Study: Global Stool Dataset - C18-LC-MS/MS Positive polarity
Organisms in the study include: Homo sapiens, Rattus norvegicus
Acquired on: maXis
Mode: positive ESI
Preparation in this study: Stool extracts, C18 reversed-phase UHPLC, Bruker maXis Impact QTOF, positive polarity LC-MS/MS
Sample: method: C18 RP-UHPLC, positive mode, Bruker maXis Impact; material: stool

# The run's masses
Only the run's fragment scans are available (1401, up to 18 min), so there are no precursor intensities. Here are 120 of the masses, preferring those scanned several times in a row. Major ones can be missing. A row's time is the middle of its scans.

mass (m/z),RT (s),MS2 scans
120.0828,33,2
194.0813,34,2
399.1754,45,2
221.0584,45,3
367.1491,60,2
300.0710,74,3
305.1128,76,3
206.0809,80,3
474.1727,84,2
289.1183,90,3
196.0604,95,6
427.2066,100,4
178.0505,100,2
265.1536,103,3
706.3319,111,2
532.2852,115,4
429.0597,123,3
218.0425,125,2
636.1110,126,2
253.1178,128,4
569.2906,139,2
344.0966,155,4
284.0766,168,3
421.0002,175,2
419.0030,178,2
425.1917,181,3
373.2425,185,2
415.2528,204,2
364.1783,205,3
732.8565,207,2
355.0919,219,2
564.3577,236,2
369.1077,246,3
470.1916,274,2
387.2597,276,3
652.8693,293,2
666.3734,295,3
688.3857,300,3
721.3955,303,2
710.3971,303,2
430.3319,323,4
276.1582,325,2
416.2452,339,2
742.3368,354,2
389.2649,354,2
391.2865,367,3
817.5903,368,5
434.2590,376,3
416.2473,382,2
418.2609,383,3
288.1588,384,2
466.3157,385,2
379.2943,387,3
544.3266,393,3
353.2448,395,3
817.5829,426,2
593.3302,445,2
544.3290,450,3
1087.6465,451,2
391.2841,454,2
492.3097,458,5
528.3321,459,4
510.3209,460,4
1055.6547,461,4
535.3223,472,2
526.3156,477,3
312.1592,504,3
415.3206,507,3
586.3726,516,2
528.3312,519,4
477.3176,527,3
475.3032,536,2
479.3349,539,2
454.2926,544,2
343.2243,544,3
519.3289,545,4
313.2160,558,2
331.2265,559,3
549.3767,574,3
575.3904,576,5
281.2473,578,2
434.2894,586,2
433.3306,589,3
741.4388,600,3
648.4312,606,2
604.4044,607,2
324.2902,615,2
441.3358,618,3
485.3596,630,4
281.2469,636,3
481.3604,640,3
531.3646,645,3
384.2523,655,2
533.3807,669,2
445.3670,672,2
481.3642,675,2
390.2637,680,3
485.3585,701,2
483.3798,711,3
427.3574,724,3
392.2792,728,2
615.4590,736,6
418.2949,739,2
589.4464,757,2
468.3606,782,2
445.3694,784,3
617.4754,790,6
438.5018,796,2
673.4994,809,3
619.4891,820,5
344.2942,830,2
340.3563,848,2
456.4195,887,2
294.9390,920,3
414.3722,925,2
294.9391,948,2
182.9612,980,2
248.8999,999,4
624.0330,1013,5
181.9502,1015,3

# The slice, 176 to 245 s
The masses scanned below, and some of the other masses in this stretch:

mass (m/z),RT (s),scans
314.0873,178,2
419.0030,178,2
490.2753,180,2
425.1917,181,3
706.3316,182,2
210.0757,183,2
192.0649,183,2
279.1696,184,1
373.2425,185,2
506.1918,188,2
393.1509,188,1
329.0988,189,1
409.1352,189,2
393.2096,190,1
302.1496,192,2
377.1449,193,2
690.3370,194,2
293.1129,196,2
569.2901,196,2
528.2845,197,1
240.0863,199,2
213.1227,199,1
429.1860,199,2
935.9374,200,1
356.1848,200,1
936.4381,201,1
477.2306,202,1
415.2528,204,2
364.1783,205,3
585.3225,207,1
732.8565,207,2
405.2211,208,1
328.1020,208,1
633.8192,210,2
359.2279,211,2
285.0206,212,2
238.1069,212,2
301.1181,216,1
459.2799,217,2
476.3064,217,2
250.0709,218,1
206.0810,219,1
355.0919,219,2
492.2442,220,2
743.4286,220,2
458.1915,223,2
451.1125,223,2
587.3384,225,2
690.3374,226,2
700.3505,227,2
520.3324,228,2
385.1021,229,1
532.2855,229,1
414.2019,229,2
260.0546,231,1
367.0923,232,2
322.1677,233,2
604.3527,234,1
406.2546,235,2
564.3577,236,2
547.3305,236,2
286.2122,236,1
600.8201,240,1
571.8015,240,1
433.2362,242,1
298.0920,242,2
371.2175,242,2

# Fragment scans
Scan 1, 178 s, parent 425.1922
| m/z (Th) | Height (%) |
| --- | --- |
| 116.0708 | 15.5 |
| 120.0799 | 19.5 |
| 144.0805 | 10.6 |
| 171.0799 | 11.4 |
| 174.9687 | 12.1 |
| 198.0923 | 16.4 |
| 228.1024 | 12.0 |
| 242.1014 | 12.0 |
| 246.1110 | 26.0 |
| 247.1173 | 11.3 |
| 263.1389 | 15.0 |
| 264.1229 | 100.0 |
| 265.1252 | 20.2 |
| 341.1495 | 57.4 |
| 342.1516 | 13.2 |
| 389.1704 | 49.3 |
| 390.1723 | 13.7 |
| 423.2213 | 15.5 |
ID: Ion C20H29N2O8+, likely [M+H]+ of C20H28N2O8; structure open. Estimated probability 0.96. Class: Carboxylic acids and derivatives.
Annotated peaks:
389.1704 = C20H25N2O6+
341.1495 = C19H21N2O4+
264.1229 = C14H18NO4+
263.1389 = C14H19N2O3+
247.1173 = C11H19O6+
246.1110 = C14H16NO3+
242.1014 = C11H16NO5+
228.1024 = C14H14NO2+
198.0923 = C13H12NO+
171.0799 = C12H11O+
144.0805 = C10H10N+
120.0799 = C8H10N+
116.0708 = C5H10NO2+
Possible structures for C20H28N2O8 [M+H]+ (probability):
O=C(CNC(Cc1ccccc1)C(=O)N1CCCC1C(=O)O)C(O)C(O)C(O)CO (in silico) (19%)
O=C(O)C1CCCN1C(=O)C(Cc1ccccc1)NCC1(O)OC(CO)C(O)C1O (in silico) (4%)
none of these (77%)

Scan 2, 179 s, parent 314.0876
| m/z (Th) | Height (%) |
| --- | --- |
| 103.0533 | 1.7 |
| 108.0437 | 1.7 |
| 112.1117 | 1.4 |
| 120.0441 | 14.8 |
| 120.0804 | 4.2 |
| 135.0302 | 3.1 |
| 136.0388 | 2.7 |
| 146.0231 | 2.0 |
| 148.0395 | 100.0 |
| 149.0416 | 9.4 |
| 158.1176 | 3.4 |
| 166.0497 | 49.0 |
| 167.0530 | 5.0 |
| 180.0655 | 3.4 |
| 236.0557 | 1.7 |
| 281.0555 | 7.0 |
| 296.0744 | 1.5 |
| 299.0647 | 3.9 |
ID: Ion C13H16NO8+, likely [M+H]+ of C13H15NO8; structure open. Estimated probability 0.97.
Annotated peaks:
166.0497 = C8H8NO3+
148.0395 = C8H6NO2+
120.0804 = C8H10N+
120.0441 = C7H6NO+

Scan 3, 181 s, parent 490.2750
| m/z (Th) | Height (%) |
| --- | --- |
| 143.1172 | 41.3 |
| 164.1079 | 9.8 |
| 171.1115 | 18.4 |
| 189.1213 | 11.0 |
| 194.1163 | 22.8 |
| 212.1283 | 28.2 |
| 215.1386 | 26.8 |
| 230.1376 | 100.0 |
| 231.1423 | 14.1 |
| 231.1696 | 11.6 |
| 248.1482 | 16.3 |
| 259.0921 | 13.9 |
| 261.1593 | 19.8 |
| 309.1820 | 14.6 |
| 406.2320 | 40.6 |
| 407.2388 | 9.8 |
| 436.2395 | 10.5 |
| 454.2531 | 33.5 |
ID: Candidate ion formulas, none certain: C22H40N3O9+, score 0.50. The first would be C22H39N3O9 as [M+H]+. If C22H40N3O9+: assigned product ions: 454.2531 C22H36N3O7+, 407.2388 C18H35N2O8+, 406.2320 C21H32N3O5+, 261.1593 C15H21N2O2+, 259.0921 C10H15N2O6+, 248.1482 C11H22NO5+, 231.1696 C11H23N2O3+, 230.1376 C11H20NO4+, 215.1386 C10H19N2O3+, 212.1283 C11H18NO3+, 194.1163 C11H16NO2+, 189.1213 C8H17N2O3+, 171.1115 C8H15N2O2+, 164.1079 C10H14NO+, 143.1172 C7H15N2O+. Precursor loses 2 H2O to 454.2531, 3 H2O to 436.2395.

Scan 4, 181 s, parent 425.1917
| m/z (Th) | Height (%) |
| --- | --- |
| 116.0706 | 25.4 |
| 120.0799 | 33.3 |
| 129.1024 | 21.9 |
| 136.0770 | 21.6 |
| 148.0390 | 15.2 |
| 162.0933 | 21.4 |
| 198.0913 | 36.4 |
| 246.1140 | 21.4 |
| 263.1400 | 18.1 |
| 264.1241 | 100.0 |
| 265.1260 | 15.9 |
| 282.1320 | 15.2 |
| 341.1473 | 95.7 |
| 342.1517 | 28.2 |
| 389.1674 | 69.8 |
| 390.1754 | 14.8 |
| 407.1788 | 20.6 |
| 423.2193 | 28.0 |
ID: Ion C20H29N2O8+, likely [M+H]+ of C20H28N2O8; structure open. Estimated probability 0.92. Class: Carboxylic acids and derivatives.
Annotated peaks:
407.1788 = C20H27N2O7+
389.1674 = C20H25N2O6+
341.1473 = C19H21N2O4+
282.1320 = C14H20NO5+
264.1241 = C14H18NO4+
263.1400 = C14H19N2O3+
198.0913 = C13H12NO+
148.0390 = C8H6NO2+
129.1024 = C6H13N2O+
120.0799 = C8H10N+
116.0706 = C5H10NO2+
Possible structures for C20H28N2O8 [M+H]+ (probability):
O=C(CNC(Cc1ccccc1)C(=O)N1CCCC1C(=O)O)C(O)C(O)C(O)CO (in silico) (19%)
O=C(O)C1CCCN1C(=O)C(Cc1ccccc1)NCC1(O)OC(CO)C(O)C1O (in silico) (4%)
none of these (77%)

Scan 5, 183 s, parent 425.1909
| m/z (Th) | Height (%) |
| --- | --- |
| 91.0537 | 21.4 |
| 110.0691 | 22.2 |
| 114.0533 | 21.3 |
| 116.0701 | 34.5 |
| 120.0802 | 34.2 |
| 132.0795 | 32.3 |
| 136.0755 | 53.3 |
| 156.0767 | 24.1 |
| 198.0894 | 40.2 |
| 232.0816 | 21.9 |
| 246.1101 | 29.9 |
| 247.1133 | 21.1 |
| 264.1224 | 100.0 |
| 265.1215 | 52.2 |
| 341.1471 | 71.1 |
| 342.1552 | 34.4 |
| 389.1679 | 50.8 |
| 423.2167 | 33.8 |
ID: Ion C20H29N2O8+, likely [M+H]+ of C20H28N2O8; structure open. Estimated probability 0.92. Class: Carboxylic acids and derivatives. A better scan would help confirm this.
Annotated peaks:
389.1679 = C20H25N2O6+
342.1552 = C16H24NO7+
341.1471 = C19H21N2O4+
265.1215 = C18H17O2+
264.1224 = C14H18NO4+
246.1101 = C14H16NO3+
232.0816 = C9H14NO6+
198.0894 = C13H12NO+
136.0755 = C8H10NO+
132.0795 = C9H10N+
120.0802 = C8H10N+
116.0701 = C5H10NO2+
114.0533 = C5H8NO2+
91.0537 = C7H7+
Possible structures for C20H28N2O8 [M+H]+ (probability):
O=C(CNC(Cc1ccccc1)C(=O)N1CCCC1C(=O)O)C(O)C(O)C(O)CO (in silico) (17%)
O=C(O)C1CCCN1C(=O)C(Cc1ccccc1)NCC1(O)OC(CO)C(O)C1O (in silico) (4%)
none of these (79%)

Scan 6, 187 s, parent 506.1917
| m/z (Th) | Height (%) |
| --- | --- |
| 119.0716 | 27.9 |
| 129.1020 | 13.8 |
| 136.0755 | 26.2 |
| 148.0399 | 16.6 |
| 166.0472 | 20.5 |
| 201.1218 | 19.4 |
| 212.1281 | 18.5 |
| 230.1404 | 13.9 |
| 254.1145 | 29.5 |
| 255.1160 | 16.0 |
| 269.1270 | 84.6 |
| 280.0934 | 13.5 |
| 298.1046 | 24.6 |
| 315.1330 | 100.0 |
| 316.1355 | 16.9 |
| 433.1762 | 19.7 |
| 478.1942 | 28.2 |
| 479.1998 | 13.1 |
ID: Ion C27H28N3O7+, likely [M+H]+ of C27H27N3O7; structure open. Estimated probability 0.94. Class: Carboxylic acids and derivatives.
Annotated peaks:
478.1942 = C26H28N3O6+
433.1762 = C25H25N2O5+
315.1330 = C17H19N2O4+
269.1270 = C16H17N2O2+
212.1281 = C11H18NO3+
201.1218 = C9H17N2O3+
148.0399 = C8H6NO2+
136.0755 = C8H10NO+
129.1020 = C6H13N2O+
Possible structures for C27H27N3O7 [M+H]+ (probability):
NC1Cc2ccc(O)c(c2)Oc2ccc(cc2)CC(C(=O)O)NC(=O)C(Cc2ccc(O)cc2)NC1=O (in silico) (14%)
NC1Cc2ccc(cc2)Oc2cc(ccc2O)CC(C(=O)O)N=C(O)C(Cc2ccc(O)cc2)N=C1O (in silico) (3%)
none of these (83%)

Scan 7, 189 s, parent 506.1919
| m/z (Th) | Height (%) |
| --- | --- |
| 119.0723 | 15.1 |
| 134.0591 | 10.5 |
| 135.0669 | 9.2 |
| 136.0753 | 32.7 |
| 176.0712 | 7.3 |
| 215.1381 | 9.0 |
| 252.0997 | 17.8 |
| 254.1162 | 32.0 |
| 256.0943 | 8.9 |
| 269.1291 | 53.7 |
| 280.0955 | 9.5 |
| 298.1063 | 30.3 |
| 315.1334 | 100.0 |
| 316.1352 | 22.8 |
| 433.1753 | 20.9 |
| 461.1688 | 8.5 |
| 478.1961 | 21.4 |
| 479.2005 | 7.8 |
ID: Ion C27H28N3O7+, likely [M+H]+ of C27H27N3O7; structure open. Estimated probability 0.97.
Annotated peaks:
478.1961 = C26H28N3O6+
461.1688 = C26H25N2O6+
433.1753 = C25H25N2O5+
315.1334 = C17H19N2O4+
298.1063 = C17H16NO4+
280.0955 = C17H14NO3+
269.1291 = C16H17N2O2+
254.1162 = C16H16NO2+
252.0997 = C16H14NO2+
215.1381 = C10H19N2O3+
176.0712 = C10H10NO2+
136.0753 = C8H10NO+
134.0591 = C8H8NO+
Possible structures for C27H27N3O7 [M+H]+ (probability):
NC1Cc2ccc(O)c(c2)Oc2ccc(cc2)CC(C(=O)O)NC(=O)C(Cc2ccc(O)cc2)NC1=O (in silico) (14%)
NC1Cc2ccc(cc2)Oc2cc(ccc2O)CC(C(=O)O)N=C(O)C(Cc2ccc(O)cc2)N=C1O (in silico) (3%)
none of these (83%)

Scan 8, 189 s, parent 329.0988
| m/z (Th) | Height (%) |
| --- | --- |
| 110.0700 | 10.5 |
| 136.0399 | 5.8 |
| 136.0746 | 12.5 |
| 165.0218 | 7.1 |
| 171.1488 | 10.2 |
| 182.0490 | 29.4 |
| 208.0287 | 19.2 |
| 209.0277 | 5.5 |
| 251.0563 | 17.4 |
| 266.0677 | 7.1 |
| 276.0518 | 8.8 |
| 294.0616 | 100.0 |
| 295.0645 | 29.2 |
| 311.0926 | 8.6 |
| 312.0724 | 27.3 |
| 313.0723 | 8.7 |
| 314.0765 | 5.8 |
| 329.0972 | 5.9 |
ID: Candidate ion formulas, none certain: C14H21N2O3S2+, score 0.51. The first would be C14H20N2O3S2 as [M+H]+. If C14H21N2O3S2+: fragments: 312.0724 C14H18NO3S2+, 294.0616 C14H16NO2S2+, 276.0518 C14H14NOS2+, 266.0677 C13H16NOS2+, 251.0563 C13H15OS2+, 136.0746 C8H10NO+, 136.0399 C7H6NO2+. Precursor loses NH3 to 312.0724, H2O + NH3 to 294.0616.

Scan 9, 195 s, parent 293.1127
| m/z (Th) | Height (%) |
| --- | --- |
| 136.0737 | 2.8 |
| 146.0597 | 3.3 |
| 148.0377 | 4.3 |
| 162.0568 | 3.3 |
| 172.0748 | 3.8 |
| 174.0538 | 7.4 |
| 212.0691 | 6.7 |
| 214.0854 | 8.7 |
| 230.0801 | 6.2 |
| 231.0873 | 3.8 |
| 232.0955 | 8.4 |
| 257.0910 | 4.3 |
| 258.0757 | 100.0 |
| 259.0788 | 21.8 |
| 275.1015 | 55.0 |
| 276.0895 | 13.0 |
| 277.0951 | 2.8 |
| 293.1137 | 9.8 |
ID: Composition C14H17N2O5+; not identified further. Estimated probability 1.00.
Annotated peaks:
293.1137 = precursor
275.1015 = C14H15N2O4+
258.0757 = C14H12NO4+
257.0910 = C14H13N2O3+
232.0955 = C13H14NO3+
230.0801 = C13H12NO3+
214.0854 = C13H12NO2+
212.0691 = C13H10NO2+
174.0538 = C10H8NO2+
148.0377 = C8H6NO2+

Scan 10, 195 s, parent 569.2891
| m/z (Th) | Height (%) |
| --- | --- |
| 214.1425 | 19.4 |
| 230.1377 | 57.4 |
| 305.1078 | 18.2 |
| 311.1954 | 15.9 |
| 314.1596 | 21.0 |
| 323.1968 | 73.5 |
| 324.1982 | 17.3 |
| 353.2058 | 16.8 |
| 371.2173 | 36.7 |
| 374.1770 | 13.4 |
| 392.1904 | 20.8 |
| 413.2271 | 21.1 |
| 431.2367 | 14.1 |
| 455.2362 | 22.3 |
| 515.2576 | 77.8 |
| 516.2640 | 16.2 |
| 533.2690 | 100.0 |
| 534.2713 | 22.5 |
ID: Precursor loses 2 H2O to 533.2690, 3 H2O to 515.2576.

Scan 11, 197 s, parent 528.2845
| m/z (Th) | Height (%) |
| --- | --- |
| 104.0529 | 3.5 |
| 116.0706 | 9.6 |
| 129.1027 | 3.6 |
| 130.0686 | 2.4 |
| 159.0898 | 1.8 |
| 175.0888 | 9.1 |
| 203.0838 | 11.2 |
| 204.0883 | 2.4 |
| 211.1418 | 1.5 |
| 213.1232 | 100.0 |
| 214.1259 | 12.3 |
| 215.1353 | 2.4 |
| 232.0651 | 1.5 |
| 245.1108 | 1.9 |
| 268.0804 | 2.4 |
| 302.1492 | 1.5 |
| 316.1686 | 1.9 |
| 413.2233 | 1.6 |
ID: Composition C24H42N5O6S+; not identified further. Estimated probability 0.98.
Annotated peaks:
213.1232 = C10H17N2O3+
175.0888 = C7H15N2OS+
116.0706 = C5H10NO2+

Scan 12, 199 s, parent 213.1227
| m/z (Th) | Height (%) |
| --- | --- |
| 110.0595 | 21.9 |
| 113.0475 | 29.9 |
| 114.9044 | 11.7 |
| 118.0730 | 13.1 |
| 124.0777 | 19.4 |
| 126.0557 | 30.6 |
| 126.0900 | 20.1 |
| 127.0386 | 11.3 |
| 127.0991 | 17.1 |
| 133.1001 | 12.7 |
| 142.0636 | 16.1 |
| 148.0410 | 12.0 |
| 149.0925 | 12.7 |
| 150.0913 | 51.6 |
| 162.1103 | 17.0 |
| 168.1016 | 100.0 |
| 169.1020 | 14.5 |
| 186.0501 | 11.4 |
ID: Ion formula probably C10H17N2O3+. May be an in-source fragment. Estimated probability 0.55.
Annotated peaks:
168.1016 = C9H14NO2+
150.0913 = C9H12NO+
149.0925 = C5H13N2O3+
142.0636 = C10H8N+
127.0386 = C6H7O3+
126.0900 = C7H12NO+
126.0557 = C6H8NO2+
110.0595 = C6H8NO+

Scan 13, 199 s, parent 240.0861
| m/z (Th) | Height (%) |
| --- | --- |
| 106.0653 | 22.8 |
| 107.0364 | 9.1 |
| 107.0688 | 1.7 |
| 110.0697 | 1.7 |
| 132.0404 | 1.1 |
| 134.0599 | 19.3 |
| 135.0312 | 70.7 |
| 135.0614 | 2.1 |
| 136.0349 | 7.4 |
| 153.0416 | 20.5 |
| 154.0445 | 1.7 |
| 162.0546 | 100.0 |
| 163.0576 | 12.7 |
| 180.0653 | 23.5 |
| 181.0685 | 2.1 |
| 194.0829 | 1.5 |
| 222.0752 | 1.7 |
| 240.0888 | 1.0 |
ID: Ion C11H14NO5+, likely [M+H]+ of C11H13NO5; structure open. Estimated probability 1.00. Class: Carboxylic acids and derivatives.
Annotated peaks:
240.0888 = precursor
180.0653 = C9H10NO3+
162.0546 = C9H8NO2+
134.0599 = C8H8NO+
106.0653 = C7H8N+

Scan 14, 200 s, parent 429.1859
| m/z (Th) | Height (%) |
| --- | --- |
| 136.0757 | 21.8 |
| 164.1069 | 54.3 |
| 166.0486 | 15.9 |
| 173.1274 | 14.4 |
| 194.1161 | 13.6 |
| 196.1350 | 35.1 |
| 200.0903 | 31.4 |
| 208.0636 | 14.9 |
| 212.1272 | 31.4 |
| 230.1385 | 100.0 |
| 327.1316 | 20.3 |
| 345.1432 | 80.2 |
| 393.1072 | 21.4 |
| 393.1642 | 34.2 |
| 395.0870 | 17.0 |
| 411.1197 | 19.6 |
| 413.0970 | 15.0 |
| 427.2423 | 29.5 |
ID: Precursor loses 2 H2O to 393.1642.

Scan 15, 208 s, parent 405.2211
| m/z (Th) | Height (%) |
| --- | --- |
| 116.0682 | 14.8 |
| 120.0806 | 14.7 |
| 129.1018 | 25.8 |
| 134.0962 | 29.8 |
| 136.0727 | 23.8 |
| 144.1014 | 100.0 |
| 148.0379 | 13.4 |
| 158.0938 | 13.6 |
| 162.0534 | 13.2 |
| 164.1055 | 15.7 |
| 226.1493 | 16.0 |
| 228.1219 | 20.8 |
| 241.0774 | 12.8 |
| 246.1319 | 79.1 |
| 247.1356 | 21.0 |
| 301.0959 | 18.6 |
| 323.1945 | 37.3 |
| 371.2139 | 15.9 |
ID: By mass alone: 134.0962 C9H12N+, 120.0806 C8H10N+.

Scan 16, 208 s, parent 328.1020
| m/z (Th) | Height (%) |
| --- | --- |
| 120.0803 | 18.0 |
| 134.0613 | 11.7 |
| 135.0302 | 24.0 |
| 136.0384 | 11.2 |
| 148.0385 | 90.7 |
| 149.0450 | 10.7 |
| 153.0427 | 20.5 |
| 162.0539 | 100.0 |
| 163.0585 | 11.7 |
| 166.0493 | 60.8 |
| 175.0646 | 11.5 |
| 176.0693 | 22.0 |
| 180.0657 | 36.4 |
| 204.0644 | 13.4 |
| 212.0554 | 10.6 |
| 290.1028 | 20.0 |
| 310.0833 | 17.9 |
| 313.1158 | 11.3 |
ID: Ion formula probably C14H18NO8+. Estimated probability 0.56.
Annotated peaks:
212.0554 = C9H10NO5+
204.0644 = C11H10NO3+
180.0657 = C9H10NO3+
176.0693 = C10H10NO2+
166.0493 = C8H8NO3+
162.0539 = C9H8NO2+
149.0450 = C5H9O5+
148.0385 = C8H6NO2+
136.0384 = C7H6NO2+
120.0803 = C8H10N+
Possible structures for C14H17NO8 [M+H]+ (probability):
HBOA + O-Hex, O=C1Nc2ccccc2OC1OC1OC(CO)C(O)C(O)C1O (14%)
none of these (86%)

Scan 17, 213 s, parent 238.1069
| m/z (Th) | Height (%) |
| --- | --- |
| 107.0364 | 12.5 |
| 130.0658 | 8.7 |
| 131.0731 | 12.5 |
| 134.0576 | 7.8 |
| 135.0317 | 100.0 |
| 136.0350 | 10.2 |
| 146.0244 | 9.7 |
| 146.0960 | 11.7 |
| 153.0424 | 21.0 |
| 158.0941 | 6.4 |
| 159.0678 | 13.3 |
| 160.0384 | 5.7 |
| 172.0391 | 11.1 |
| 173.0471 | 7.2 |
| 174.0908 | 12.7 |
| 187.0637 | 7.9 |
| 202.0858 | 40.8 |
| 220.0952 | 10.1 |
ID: Ion C12H16NO4+, likely [M+H]+ of C12H15NO4; structure open. Estimated probability 0.96.
Annotated peaks:
220.0952 = C12H14NO3+
202.0858 = C12H12NO2+
174.0908 = C11H12NO+
172.0391 = C10H6NO2+
160.0384 = C9H6NO2+
146.0960 = C10H12N+
130.0658 = C9H8N+

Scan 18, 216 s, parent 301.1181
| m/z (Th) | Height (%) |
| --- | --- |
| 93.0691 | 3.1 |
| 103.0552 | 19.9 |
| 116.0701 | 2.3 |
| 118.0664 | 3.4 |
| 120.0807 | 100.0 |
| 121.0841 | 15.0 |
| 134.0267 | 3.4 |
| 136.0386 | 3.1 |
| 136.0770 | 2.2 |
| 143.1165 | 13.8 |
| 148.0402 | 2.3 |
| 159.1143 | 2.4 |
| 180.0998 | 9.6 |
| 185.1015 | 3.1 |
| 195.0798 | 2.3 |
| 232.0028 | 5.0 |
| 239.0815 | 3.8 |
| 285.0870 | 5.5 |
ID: Ion C16H17N2O4+, likely [M+H]+ of C16H16N2O4; structure open. Estimated probability 0.91. Class: Carboxylic acids and derivatives.
Annotated peaks:
285.0870 = C15H13N2O4+
180.0998 = C10H14NO2+
120.0807 = C8H10N+
103.0552 = C8H7+
Possible structures for C16H16N2O4 [M+H]+ (probability):
NC(Cc1ccccc1)C(=O)Nc1ccc(O)c(C(=O)O)c1 (in silico) (23%)
none of these (77%)

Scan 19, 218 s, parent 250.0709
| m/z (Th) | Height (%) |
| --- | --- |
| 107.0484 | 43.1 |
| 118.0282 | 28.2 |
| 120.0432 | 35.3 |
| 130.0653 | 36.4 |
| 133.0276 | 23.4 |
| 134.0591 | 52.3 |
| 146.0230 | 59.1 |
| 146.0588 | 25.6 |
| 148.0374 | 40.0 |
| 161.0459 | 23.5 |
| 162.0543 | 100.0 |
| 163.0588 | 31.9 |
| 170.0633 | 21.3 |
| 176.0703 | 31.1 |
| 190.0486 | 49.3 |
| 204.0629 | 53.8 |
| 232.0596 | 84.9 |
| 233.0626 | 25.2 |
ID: Ion C12H12NO5+, likely [M+H]+ of C12H11NO5; structure open. Estimated probability 0.89.
Annotated peaks:
232.0596 = C12H10NO4+
190.0486 = C10H8NO3+
176.0703 = C10H10NO2+
162.0543 = C9H8NO2+
146.0588 = C9H8NO+
134.0591 = C8H8NO+
133.0276 = C8H5O2+
130.0653 = C9H8N+
120.0432 = C7H6NO+
118.0282 = C7H4NO+
107.0484 = C7H7O+

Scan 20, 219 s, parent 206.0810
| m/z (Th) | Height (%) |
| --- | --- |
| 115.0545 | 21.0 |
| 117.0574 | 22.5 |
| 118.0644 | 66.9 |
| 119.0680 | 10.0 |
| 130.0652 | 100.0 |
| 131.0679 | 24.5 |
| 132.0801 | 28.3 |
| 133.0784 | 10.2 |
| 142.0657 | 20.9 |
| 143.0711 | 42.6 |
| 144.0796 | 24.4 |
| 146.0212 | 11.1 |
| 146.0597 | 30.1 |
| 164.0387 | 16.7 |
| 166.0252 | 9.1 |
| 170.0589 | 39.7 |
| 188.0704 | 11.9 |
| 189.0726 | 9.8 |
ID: Formula C11H11NO3, ion [M+H]+. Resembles Indolelactic acid (O=C(O)C(O)Cc1c[nH]c2ccccc12) but not peak for peak; possibly an isomer. Class: Organoheterocyclic compounds > Indoles and derivatives.
Annotated peaks:
188.0704 = C11H10NO2+
170.0589 = C11H8NO+
146.0597 = C9H8NO+
144.0796 = C10H10N+
132.0801 = C9H10N+
130.0652 = C9H8N+
118.0644 = C8H8N+
115.0545 = C9H7+

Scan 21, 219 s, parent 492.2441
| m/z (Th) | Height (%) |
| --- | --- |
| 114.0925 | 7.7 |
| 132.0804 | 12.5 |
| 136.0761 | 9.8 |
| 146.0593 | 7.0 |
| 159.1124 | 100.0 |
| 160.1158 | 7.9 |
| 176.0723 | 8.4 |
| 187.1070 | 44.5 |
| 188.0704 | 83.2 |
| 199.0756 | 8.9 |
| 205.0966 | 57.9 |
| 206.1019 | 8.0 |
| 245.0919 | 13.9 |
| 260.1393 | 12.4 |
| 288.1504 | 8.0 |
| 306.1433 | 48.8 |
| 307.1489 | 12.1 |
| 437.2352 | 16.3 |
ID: Ion C23H34N5O7+, likely [M+H]+ of C23H33N5O7; structure open. Estimated probability 0.95.
Annotated peaks:
437.2352 = C21H33N4O6+
306.1433 = C15H20N3O4+
288.1504 = C7H22N5O7+
260.1393 = C14H18N3O2+
245.0919 = C13H13N2O3+
205.0966 = C11H13N2O2+
199.0756 = C13H11O2+
188.0704 = C11H10NO2+
187.1070 = C8H15N2O3+
159.1124 = C7H15N2O2+
146.0593 = C9H8NO+
136.0761 = C8H10NO+
132.0804 = C9H10N+
Possible structures for C23H33N5O7 [M+H]+ (probability):
CC(C)C(NC(=O)C(N)CO)C(=O)NC(C(=O)NC(Cc1c[nH]c2ccccc12)C(=O)O)C(C)O (in silico) (18%)
none of these (82%)

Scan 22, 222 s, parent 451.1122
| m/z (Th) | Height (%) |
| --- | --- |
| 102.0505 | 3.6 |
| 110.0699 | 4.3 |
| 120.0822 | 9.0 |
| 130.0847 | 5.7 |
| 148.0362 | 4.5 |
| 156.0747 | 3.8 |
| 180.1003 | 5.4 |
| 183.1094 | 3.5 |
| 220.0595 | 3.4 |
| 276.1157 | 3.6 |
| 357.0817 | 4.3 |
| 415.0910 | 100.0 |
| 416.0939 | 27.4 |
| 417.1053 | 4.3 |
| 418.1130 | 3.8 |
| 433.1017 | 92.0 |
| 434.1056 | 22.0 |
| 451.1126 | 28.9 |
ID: Formula C16H15FN8O7 ([M+H]+), rings plus double bonds: 13. No structure assigned.
Annotated peaks:
451.1126 = precursor
433.1017 = C16H14FN8O6+
415.0910 = C16H12FN8O5+
110.0699 = C5H8N3+

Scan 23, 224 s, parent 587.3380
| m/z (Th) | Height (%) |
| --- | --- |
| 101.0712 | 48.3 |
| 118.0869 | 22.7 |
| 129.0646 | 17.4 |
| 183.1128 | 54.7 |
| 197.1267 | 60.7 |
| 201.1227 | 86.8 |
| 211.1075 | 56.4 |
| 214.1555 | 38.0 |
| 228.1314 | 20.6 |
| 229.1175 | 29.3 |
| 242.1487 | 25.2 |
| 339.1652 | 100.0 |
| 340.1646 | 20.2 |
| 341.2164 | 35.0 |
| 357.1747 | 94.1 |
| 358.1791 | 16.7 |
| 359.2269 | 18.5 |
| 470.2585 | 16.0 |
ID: Ion C26H47N6O9+, likely [M+H]+ of C26H46N6O9; structure open. Estimated probability 0.98. Class: Carboxylic acids and derivatives.
Annotated peaks:
470.2585 = C21H36N5O7+
242.1487 = C11H20N3O3+
214.1555 = C10H20N3O2+
211.1075 = C10H15N2O3+
201.1227 = C9H17N2O3+
183.1128 = C9H15N2O2+
129.0646 = C5H9N2O2+
118.0869 = C5H12NO2+
101.0712 = C4H9N2O+

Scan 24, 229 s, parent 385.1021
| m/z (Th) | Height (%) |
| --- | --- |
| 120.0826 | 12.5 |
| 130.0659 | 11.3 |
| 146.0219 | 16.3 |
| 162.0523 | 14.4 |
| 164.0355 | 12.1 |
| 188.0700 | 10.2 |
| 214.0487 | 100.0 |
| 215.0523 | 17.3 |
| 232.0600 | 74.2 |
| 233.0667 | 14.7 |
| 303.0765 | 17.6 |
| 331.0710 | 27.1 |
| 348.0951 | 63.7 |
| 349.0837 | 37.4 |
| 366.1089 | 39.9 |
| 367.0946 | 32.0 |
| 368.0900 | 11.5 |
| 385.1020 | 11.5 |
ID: Ion formula probably C19H17N2O7+. Estimated probability 0.70.
Annotated peaks:
385.1020 = precursor
367.0946 = C19H15N2O6+
349.0837 = C19H13N2O5+
331.0710 = C19H11N2O4+
303.0765 = C18H11N2O3+
232.0600 = C12H10NO4+
214.0487 = C12H8NO3+
188.0700 = C11H10NO2+
130.0659 = C9H8N+

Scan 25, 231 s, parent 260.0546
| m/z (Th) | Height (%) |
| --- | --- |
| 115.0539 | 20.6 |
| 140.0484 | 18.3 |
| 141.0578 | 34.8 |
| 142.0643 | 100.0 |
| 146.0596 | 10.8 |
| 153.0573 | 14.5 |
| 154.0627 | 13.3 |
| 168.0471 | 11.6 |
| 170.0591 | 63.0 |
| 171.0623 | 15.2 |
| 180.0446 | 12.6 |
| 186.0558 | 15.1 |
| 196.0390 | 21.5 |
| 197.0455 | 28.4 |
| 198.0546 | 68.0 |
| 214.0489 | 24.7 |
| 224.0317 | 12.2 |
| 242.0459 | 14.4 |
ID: Ion C13H10NO5+, likely [M+H]+ of C13H9NO5; structure open. Estimated probability 0.93.
Annotated peaks:
242.0459 = C13H8NO4+
214.0489 = C12H8NO3+
198.0546 = C12H8NO2+
186.0558 = C11H8NO2+
170.0591 = C11H8NO+
146.0596 = C9H8NO+
142.0643 = C10H8N+
140.0484 = C10H6N+
115.0539 = C9H7+

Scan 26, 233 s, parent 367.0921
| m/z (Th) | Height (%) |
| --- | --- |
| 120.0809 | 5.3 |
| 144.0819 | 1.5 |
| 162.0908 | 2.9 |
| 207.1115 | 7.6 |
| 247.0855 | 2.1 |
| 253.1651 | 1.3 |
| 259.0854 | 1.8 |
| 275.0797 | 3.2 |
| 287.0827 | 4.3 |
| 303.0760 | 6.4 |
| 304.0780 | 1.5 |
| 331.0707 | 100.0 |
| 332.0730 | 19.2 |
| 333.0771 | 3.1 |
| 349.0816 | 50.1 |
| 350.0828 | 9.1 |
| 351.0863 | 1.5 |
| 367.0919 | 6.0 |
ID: Ion C19H15N2O6+, likely [M+H]+ of C19H14N2O6; structure open. Estimated probability 0.96.
Annotated peaks:
367.0919 = precursor
349.0816 = C19H13N2O5+
331.0707 = C19H11N2O4+
303.0760 = C18H11N2O3+
287.0827 = C18H11N2O2+

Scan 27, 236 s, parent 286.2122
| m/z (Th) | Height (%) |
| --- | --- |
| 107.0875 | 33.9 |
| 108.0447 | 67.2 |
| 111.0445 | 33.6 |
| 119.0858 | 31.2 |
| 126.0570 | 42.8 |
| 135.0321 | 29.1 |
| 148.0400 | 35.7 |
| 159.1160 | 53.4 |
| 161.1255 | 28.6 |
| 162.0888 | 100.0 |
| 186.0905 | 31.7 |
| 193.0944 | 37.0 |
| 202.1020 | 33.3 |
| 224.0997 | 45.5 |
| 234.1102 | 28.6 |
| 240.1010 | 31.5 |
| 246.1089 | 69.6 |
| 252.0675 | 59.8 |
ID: By mass alone: 119.0858 C9H11+.

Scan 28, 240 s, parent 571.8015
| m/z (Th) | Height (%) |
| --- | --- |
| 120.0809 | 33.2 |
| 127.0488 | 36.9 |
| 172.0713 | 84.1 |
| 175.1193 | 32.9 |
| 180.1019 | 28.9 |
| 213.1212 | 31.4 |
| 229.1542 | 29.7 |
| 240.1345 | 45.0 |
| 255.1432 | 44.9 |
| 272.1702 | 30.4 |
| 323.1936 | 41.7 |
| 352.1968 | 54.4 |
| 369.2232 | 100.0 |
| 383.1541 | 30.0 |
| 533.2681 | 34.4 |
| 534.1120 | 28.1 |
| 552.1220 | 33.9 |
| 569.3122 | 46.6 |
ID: By mass alone: 120.0809 C8H10N+.

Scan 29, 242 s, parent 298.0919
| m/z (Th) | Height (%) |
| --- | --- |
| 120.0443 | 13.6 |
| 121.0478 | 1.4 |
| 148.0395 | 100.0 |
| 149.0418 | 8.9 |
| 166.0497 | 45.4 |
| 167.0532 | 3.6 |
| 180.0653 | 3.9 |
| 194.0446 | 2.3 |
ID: Ion formula probably C13H16NO7+. Estimated probability 0.75.
Annotated peaks:
166.0497 = C8H8NO3+
148.0395 = C8H6NO2+
120.0443 = C7H6NO+

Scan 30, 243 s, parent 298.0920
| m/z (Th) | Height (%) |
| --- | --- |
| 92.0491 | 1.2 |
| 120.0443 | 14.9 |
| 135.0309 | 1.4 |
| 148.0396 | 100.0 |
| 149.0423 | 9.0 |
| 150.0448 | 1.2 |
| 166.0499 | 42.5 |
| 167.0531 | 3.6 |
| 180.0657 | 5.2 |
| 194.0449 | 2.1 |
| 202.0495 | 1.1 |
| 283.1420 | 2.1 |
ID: Ion formula probably C13H16NO7+. Estimated probability 0.75.
Annotated peaks:
180.0657 = C9H10NO3+
166.0499 = C8H8NO3+
148.0396 = C8H6NO2+
120.0443 = C7H6NO+

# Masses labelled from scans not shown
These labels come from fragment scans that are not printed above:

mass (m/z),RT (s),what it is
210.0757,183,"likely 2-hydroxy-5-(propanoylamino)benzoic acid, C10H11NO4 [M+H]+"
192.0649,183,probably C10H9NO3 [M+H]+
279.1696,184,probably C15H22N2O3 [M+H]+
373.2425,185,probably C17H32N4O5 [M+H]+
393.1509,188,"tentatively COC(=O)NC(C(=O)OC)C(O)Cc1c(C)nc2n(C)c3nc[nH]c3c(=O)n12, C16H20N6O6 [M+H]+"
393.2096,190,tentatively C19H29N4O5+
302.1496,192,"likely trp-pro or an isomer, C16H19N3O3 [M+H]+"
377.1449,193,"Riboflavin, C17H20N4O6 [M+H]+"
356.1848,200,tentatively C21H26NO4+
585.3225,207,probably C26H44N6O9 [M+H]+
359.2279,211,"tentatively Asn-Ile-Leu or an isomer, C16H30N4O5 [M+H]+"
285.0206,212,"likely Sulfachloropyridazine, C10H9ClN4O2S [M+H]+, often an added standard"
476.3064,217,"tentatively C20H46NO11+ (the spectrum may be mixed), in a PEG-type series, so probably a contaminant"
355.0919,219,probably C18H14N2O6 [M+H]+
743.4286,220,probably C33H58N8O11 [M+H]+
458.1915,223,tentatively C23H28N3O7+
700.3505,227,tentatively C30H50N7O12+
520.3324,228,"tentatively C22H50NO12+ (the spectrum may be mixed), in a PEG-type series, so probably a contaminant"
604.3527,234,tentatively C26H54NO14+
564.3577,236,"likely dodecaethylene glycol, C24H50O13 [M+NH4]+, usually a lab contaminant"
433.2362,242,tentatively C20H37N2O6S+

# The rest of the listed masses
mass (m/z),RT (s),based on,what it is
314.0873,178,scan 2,probably C13H15NO8 [M+H]+
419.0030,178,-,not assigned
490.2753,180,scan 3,not assigned
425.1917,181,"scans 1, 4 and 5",probably C20H28N2O8 [M+H]+
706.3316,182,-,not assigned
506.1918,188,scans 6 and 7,probably C27H27N3O7 [M+H]+
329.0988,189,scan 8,not assigned
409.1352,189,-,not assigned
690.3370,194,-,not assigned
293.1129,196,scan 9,C14H17N2O5+
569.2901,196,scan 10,not assigned
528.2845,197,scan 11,C24H42N5O6S+
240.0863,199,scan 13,probably C11H13NO5 [M+H]+
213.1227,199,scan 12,tentatively C10H17N2O3+
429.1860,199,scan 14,not assigned
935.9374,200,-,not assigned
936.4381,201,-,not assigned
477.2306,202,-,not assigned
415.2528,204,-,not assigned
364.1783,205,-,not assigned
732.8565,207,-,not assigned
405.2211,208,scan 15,not assigned
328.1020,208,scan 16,tentatively C14H18NO8+
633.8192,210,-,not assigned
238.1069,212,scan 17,probably C12H15NO4 [M+H]+
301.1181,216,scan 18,probably C16H16N2O4 [M+H]+
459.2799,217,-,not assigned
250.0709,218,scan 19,probably C12H11NO5 [M+H]+
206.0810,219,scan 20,"tentatively Indolelactic acid or an isomer, C11H11NO3 [M+H]+"
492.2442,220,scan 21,probably C23H33N5O7 [M+H]+
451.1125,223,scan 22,probably C16H15FN8O7 [M+H]+
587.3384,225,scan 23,probably C26H46N6O9 [M+H]+
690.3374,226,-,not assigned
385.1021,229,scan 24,tentatively C19H17N2O7+
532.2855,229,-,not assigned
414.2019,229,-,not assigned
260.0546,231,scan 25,probably C13H9NO5 [M+H]+
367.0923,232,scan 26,probably C19H14N2O6 [M+H]+
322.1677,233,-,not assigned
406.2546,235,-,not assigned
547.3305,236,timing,"probably [M+H]+ of the molecule that gives 564.3577 (likely dodecaethylene glycol), usually a lab contaminant"
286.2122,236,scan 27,not assigned
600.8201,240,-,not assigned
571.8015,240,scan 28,not assigned
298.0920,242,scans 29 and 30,tentatively C13H16NO7+
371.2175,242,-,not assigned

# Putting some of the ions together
- At 236 s, 2 masses probably come from one molecule, likely dodecaethylene glycol (C24H50O13), usually a lab contaminant: 564.3577 [M+NH4]+ and 547.3305 [M+H]+.